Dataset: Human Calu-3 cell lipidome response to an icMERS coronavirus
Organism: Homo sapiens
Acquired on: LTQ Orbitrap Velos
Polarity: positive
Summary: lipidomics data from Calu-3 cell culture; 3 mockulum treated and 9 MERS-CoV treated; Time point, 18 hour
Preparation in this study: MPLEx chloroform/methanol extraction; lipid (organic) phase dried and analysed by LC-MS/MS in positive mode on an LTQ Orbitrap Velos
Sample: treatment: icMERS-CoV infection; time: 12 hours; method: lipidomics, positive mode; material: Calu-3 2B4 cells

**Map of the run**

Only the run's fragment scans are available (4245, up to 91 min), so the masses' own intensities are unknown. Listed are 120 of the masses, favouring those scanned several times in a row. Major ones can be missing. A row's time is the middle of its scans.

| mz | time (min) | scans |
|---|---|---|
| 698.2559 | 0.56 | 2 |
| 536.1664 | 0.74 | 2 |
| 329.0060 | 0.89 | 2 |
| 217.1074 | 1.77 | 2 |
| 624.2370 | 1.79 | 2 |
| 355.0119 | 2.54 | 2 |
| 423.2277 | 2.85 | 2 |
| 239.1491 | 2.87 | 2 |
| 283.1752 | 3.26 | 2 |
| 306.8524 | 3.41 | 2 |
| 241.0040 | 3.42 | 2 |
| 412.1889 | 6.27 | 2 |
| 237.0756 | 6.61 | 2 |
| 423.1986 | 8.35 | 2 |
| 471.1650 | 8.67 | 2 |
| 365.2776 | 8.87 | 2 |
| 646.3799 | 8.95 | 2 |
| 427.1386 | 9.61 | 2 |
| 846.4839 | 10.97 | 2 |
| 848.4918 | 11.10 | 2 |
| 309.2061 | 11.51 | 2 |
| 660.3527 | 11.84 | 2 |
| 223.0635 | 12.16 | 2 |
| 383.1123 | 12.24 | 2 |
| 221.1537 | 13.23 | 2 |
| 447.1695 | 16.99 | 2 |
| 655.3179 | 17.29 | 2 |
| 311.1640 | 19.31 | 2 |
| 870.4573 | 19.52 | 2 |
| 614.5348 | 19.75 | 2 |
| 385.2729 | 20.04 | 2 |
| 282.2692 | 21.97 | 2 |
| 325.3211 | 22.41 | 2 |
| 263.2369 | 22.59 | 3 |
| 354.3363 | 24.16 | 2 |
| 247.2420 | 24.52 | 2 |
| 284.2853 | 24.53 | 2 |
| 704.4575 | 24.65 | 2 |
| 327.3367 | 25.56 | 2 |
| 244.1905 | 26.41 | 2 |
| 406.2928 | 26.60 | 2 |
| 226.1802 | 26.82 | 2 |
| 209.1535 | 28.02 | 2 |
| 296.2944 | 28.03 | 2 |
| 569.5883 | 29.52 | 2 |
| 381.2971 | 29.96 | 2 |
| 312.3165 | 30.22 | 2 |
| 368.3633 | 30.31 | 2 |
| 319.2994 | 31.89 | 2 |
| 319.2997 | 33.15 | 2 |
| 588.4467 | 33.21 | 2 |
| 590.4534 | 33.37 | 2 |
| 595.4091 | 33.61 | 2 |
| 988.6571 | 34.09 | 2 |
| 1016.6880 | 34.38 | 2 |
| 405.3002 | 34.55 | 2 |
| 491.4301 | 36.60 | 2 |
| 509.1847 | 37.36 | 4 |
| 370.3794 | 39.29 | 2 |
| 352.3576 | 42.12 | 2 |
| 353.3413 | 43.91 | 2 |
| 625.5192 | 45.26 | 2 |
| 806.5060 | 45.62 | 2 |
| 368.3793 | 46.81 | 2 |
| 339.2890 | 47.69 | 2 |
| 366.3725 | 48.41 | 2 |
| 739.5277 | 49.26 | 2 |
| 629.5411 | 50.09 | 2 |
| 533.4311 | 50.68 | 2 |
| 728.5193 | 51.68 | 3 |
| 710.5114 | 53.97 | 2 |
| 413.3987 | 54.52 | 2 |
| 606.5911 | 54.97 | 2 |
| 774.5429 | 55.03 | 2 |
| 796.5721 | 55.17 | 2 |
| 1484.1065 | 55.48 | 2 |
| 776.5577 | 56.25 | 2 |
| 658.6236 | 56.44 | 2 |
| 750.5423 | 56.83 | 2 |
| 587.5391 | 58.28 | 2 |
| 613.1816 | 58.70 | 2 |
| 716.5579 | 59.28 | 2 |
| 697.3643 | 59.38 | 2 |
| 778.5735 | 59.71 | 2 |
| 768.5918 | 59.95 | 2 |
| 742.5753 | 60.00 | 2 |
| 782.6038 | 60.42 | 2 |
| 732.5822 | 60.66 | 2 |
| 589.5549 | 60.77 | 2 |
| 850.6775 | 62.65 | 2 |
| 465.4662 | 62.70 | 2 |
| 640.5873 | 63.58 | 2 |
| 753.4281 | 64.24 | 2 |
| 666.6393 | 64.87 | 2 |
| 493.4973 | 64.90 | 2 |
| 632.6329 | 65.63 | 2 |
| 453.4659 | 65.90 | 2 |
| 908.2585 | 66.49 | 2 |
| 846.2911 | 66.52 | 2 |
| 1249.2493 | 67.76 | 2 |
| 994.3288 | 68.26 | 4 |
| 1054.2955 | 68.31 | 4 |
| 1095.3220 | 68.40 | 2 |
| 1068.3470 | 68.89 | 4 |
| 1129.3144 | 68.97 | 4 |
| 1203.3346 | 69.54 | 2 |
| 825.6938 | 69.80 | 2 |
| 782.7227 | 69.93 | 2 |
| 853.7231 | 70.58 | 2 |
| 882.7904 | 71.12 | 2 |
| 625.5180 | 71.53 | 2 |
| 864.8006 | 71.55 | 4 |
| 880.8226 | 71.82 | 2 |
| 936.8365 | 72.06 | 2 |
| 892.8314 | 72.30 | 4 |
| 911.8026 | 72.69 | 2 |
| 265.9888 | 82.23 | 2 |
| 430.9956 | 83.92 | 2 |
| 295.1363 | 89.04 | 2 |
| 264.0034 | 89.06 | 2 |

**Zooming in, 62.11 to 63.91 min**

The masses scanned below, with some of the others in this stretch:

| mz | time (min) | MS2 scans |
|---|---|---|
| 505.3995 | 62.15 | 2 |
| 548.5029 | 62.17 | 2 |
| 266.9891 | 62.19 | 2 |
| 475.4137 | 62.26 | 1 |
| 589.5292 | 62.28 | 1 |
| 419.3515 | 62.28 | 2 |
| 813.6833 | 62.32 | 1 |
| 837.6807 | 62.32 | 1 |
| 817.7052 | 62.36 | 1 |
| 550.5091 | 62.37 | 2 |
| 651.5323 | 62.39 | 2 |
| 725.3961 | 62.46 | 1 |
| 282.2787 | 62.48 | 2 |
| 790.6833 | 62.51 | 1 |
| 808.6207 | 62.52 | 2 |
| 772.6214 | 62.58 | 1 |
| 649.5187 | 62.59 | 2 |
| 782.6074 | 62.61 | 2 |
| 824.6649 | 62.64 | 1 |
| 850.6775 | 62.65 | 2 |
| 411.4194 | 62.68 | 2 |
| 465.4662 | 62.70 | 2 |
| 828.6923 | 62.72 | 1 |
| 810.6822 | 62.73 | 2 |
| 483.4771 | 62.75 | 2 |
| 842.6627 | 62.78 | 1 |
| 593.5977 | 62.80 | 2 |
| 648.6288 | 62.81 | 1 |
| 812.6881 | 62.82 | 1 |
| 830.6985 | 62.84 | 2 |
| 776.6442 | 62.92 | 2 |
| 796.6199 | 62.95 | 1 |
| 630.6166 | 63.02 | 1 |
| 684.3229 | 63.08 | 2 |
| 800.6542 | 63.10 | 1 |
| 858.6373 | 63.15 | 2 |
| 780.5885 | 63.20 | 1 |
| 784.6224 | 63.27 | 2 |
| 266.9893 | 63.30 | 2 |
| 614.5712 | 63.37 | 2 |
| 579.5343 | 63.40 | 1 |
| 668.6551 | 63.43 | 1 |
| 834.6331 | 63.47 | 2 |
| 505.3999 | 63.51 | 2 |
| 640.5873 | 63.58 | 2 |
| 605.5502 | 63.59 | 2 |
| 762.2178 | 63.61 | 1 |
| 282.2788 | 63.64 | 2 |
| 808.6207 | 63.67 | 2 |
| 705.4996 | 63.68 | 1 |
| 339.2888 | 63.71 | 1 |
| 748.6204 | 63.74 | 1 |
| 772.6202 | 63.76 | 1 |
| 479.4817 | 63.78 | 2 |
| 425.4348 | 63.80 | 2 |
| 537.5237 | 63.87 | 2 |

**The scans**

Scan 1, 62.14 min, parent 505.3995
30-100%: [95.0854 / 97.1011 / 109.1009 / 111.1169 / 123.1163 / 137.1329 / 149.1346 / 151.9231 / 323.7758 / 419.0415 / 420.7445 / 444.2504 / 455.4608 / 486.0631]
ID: Best ion formula, uncertain: C30H53N2O4+. This scan alone may not settle the call. Estimated probability 0.80.
Annotated peaks: 95.0854 C7H11+ | 97.1011 C7H13+ | 109.1009 C8H13+ | 111.1169 C8H15+ | 123.1163 C9H15+ | 137.1329 C10H17+

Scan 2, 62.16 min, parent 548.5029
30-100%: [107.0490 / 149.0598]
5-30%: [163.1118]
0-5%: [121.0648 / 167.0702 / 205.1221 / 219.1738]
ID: [M+NH4]+ of C35H62O3; probably Irganox 1076, CCCCCCCCCCCCCCCCCCOC(=O)CCc1cc(C(C)(C)C)c(O)c(C(C)(C)C)c1 or a near isomer. Estimated probability 0.81.
Annotated peaks: 107.0490 C7H7O+ | 121.0648 C8H9O+ | 149.0598 C9H9O2+ | 163.1118 C11H15O+ | 167.0702 C9H11O3+ | 219.1738 C15H23O+

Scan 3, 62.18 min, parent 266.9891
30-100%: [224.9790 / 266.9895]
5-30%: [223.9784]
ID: Reads as inorganic or metal-containing ion. Estimated probability 0.80.

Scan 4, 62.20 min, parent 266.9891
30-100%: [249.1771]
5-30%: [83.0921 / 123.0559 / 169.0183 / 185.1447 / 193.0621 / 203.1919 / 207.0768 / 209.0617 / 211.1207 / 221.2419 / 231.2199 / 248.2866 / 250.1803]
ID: Reads as inorganic or metal-containing ion. This scan alone may not settle the call. Estimated probability 0.78.

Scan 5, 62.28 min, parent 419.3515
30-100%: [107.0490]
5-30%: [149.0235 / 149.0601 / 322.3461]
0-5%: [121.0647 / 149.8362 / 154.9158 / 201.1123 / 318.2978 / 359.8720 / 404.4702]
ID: Tentatively octadecyl 3-(4-hydroxyphenyl)propanoate, CCCCCCCCCCCCCCCCCCOC(=O)CCc1ccc(O)cc1 or a related isomer (C27H46O3, [M+H]+). Estimated probability 0.55.
Annotated peaks: 107.0490 C7H7O+ | 121.0647 C8H9O+ | 149.0601 C9H9O2+

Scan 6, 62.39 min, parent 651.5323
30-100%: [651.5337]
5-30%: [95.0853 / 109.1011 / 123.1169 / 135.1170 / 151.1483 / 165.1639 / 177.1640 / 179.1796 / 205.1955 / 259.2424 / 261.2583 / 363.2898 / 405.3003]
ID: By mass alone: 165.1639 C12H21+, 151.1483 C11H19+, 135.1170 C10H15+, 123.1169 C9H15+, 109.1011 C8H13+, 95.0853 C7H11+. Ranked ion formulas (unconfirmed): C43H71O4+, score 0.21.

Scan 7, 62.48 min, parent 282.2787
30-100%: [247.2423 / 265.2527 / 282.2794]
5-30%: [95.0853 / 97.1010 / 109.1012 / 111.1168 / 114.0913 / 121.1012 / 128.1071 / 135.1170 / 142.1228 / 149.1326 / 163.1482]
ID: A weak lead: FA 18:1 amide, C18H35NO, [M+H]+. Estimated probability 0.61.
Annotated peaks: 95.0853 C7H11+ (C11H25NO lost) | 97.1010 C7H13+ (C11H23NO lost) | 109.1012 C8H13+ (C10H23NO lost) | 111.1168 C8H15+ (C10H21NO lost) | 114.0913 C6H12NO+ (C12H24 lost) | 121.1012 C9H13+ | 128.1071 C7H14NO+ (C11H22 lost) | 135.1170 C10H15+ | 142.1228 C8H16NO+ (C10H20 lost) | 149.1326 C11H17+ | 247.2423 C18H31+ (H2O + NH3 lost) | 265.2527 C18H33O+ (NH3 lost) | 282.2794 C18H36NO+ precursor

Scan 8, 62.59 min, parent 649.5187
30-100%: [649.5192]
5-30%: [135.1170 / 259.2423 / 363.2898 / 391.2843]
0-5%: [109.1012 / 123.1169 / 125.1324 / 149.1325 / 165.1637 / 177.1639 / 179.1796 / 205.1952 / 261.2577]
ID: Ranked ion formulas (unconfirmed): C43H69O4+, score 0.77. Top candidate: [M+H]+ of C43H68O4. Under C43H69O4+: peaks explained: 391.2843 C24H39O4+, 363.2898 C23H39O3+, 261.2577 C19H33+, 259.2423 C19H31+, 205.1952 C15H25+, 179.1796 C13H23+, 177.1639 C13H21+, 165.1637 C12H21+, 149.1325 C11H17+, 135.1170 C10H15+, 125.1324 C9H17+, 123.1169 C9H15+, 109.1012 C8H13+.

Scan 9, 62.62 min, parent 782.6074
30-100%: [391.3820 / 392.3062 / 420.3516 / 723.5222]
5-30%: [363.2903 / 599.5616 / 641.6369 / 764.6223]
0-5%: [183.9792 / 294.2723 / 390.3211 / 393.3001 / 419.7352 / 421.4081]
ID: Best ion formula, uncertain: C45H85NO7P+. This scan alone may not settle the call. Estimated probability 0.80.
Annotated peaks: 363.2903 C23H39O3+

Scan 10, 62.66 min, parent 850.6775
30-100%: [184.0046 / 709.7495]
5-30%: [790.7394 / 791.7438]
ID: Best ion formula, uncertain: C48H93NNaO9+. This ion alone may not settle the call.

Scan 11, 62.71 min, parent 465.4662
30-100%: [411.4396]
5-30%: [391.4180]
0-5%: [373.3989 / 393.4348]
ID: Best ion formula, uncertain: C31H61O2+. This ion alone may not settle the call.

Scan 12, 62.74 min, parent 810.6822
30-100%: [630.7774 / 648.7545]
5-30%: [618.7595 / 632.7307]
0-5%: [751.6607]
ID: Best ion formula, uncertain: C48H92NO8+. Some main peaks are unassigned, so the spectrum may be mixed.

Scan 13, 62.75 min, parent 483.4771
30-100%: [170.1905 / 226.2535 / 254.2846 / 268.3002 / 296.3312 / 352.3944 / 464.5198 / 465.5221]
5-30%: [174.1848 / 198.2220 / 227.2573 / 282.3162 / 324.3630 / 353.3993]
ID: Best ion formula, uncertain: C31H63O3+. This scan alone may not settle the call.

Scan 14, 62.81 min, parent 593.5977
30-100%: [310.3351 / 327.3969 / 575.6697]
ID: Best ion formula, uncertain: C38H77N2O2+. This scan alone may not settle the call.

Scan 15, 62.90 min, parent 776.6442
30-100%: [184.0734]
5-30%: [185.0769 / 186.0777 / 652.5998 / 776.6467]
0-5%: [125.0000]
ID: A weak lead: PE O-39:1, C44H88NO7P, [M+H]+. What was isolated is the M+2 isotope of that ion. Estimated probability 0.51.

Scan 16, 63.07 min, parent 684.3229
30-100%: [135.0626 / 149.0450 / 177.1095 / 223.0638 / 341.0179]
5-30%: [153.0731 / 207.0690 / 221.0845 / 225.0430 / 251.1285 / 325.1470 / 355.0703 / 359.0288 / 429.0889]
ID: Reads as siloxane background ion. Estimated probability 0.95.

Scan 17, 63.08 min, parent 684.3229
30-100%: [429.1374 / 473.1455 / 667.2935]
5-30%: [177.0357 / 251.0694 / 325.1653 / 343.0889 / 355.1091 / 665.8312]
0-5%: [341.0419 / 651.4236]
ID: Reads as siloxane background ion. This scan alone may not settle the call. Estimated probability 0.93.

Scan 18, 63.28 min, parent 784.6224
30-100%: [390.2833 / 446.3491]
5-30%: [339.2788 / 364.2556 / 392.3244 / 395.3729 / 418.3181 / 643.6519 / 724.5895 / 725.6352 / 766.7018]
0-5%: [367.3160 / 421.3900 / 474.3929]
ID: Ion formula C45H87NO7P+; adduct and structure open. This scan alone may not settle the call.

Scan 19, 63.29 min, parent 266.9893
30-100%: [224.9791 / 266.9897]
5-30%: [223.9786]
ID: Reads as inorganic or metal-containing ion. Estimated probability 0.80.

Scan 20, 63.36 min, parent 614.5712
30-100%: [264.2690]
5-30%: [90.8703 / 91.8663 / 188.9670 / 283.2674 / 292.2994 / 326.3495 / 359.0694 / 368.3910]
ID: Best ion formula, uncertain: C37H76NO5+. Estimated probability 0.78.
Annotated peaks: 264.2690 C18H34N+ | 292.2994 C20H38N+

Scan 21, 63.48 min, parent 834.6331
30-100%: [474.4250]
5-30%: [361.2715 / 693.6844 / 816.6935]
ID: Ion formula C49H89NO7P+; adduct and structure open. This scan alone may not settle the call.

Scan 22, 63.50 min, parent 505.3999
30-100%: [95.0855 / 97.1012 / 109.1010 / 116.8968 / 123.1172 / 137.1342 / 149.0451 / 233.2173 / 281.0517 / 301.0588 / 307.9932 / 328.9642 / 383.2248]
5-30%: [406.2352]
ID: Best ion formula, uncertain: C30H53N2O4+. This scan alone may not settle the call.

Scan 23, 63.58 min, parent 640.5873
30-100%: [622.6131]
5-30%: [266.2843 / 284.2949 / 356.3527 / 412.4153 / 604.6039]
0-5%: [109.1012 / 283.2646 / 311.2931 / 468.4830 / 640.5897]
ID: Ion formula C39H78NO5+; adduct and structure open. Some main peaks are unassigned, so the spectrum may be mixed.

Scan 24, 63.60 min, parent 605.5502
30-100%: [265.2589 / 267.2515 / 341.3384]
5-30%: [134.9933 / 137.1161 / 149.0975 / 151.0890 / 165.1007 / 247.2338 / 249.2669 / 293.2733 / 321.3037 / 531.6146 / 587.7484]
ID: Best ion formula, uncertain: C39H73O4+.

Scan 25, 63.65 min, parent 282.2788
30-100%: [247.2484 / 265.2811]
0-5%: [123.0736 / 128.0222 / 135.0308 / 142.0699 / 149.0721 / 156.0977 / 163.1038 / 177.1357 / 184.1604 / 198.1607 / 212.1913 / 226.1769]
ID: Best ion formula, uncertain: C18H36NO+. This scan alone may not settle the call. Some main peaks are unassigned, so the spectrum may be mixed.

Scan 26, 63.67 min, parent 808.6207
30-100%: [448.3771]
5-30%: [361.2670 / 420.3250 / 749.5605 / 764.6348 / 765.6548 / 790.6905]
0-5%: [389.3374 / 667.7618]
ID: Ion formula C47H87NO7P+; adduct and structure open. Estimated probability 0.97. Likely class: Glycerophospholipids. This scan alone may not settle the call.
Annotated peaks: 448.3771 C28H50NO3+ | 764.6348 C46H87NO5P+ (CO2 lost)

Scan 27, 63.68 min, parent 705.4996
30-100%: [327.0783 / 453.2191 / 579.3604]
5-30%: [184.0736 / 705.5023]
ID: Ranked ion formulas (unconfirmed): C45H70O4P+, score 0.22.

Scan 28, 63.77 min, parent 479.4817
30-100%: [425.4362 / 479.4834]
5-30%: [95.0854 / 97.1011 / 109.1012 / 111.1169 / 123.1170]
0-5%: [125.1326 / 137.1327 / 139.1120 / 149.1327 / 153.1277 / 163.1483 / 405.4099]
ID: Best ion formula, uncertain: C32H63O2+. Estimated probability 0.58.
Annotated peaks: 95.0854 C7H11+ | 97.1011 C7H13+ | 109.1012 C8H13+ | 111.1169 C8H15+ | 123.1170 C9H15+ | 125.1326 C9H17+ | 137.1327 C10H17+ | 139.1120 C9H15O+ | 149.1327 C11H17+ | 153.1277 C10H17O+ | 163.1483 C12H19+ | 405.4099 C28H53O+ (C4H10O lost) | 425.4362 C28H57O2+ (C4H6 lost) | 479.4834 C32H63O2+ precursor

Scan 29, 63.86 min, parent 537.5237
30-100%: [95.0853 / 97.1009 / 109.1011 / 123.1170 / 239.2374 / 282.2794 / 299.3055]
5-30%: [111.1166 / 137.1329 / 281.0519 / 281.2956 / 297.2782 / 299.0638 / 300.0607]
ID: By mass alone: 137.1329 C10H17+, 123.1170 C9H15+, 111.1166 C8H15+, 109.1011 C8H13+, 97.1009 C7H13+, 95.0853 C7H11+.

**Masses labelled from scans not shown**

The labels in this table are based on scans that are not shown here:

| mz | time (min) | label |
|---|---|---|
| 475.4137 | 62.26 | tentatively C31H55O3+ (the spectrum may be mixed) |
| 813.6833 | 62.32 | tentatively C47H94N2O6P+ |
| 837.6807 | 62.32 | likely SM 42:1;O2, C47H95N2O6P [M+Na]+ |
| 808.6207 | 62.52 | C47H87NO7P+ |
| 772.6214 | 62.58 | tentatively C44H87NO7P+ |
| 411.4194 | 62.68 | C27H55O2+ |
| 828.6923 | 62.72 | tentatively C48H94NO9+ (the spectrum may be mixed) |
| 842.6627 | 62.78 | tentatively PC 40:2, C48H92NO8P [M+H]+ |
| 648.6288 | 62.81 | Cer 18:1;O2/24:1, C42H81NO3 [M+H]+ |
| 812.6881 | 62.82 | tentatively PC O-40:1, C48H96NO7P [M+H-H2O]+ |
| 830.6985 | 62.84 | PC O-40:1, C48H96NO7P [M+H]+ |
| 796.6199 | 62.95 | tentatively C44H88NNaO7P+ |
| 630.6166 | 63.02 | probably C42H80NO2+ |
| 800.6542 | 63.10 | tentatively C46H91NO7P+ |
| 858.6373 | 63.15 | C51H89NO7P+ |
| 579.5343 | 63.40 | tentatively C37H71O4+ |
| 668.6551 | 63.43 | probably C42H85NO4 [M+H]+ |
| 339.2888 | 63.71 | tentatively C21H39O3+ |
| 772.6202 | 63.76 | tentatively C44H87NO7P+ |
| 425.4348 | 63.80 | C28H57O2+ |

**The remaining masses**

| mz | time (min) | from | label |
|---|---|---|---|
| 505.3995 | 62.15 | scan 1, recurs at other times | tentatively C30H53N2O4+ (perhaps background, or a peak's tail) |
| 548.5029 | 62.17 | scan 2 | likely Irganox 1076 or an isomer, C35H62O3 [M+NH4]+, usually a lab contaminant |
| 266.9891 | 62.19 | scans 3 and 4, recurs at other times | probably an inorganic or metal-containing ion (perhaps background, or a peak's tail) |
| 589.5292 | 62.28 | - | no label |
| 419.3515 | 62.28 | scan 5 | tentatively octadecyl 3-(4-hydroxyphenyl)propanoate or an isomer, C27H46O3 [M+H]+, usually a lab contaminant |
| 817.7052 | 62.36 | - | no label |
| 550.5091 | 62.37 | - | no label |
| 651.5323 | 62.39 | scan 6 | no label |
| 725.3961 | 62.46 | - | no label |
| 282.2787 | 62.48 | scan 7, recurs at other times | tentatively FA 18:1 amide, C18H35NO [M+H]+, usually a lab contaminant (perhaps background, or a peak's tail) |
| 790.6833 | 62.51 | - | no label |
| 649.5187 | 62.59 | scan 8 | no label |
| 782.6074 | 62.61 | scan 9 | tentatively C45H85NO7P+ |
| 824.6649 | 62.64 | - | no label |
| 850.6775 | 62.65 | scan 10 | tentatively C48H93NNaO9+ |
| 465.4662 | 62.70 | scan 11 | tentatively C31H61O2+ |
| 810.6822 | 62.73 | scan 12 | tentatively C48H92NO8+ (the spectrum may be mixed) |
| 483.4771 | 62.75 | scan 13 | tentatively C31H63O3+ |
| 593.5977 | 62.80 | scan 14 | tentatively C38H77N2O2+ |
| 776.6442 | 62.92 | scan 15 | perhaps an isotope peak of C44H89NO7P+ |
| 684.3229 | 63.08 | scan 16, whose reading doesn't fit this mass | no label |
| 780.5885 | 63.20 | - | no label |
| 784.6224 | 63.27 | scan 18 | probably C45H87NO7P+ |
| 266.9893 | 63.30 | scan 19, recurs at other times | probably an inorganic or metal-containing ion (perhaps background, or a peak's tail) |
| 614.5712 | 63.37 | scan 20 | tentatively C37H76NO5+ |
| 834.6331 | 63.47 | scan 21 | probably C49H89NO7P+ |
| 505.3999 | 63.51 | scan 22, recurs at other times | tentatively C30H53N2O4+ (perhaps background, or a peak's tail) |
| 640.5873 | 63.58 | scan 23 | probably C39H78NO5+ (the spectrum may be mixed) |
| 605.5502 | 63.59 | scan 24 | tentatively C39H73O4+ |
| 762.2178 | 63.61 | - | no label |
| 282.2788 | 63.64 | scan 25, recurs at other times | tentatively C18H36NO+ (the spectrum may be mixed) (perhaps background, or a peak's tail) |
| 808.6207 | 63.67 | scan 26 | probably C47H87NO7P+ |
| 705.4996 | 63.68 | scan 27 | no label |
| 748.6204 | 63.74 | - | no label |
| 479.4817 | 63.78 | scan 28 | tentatively C32H63O2+ |
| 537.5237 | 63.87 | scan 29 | no label |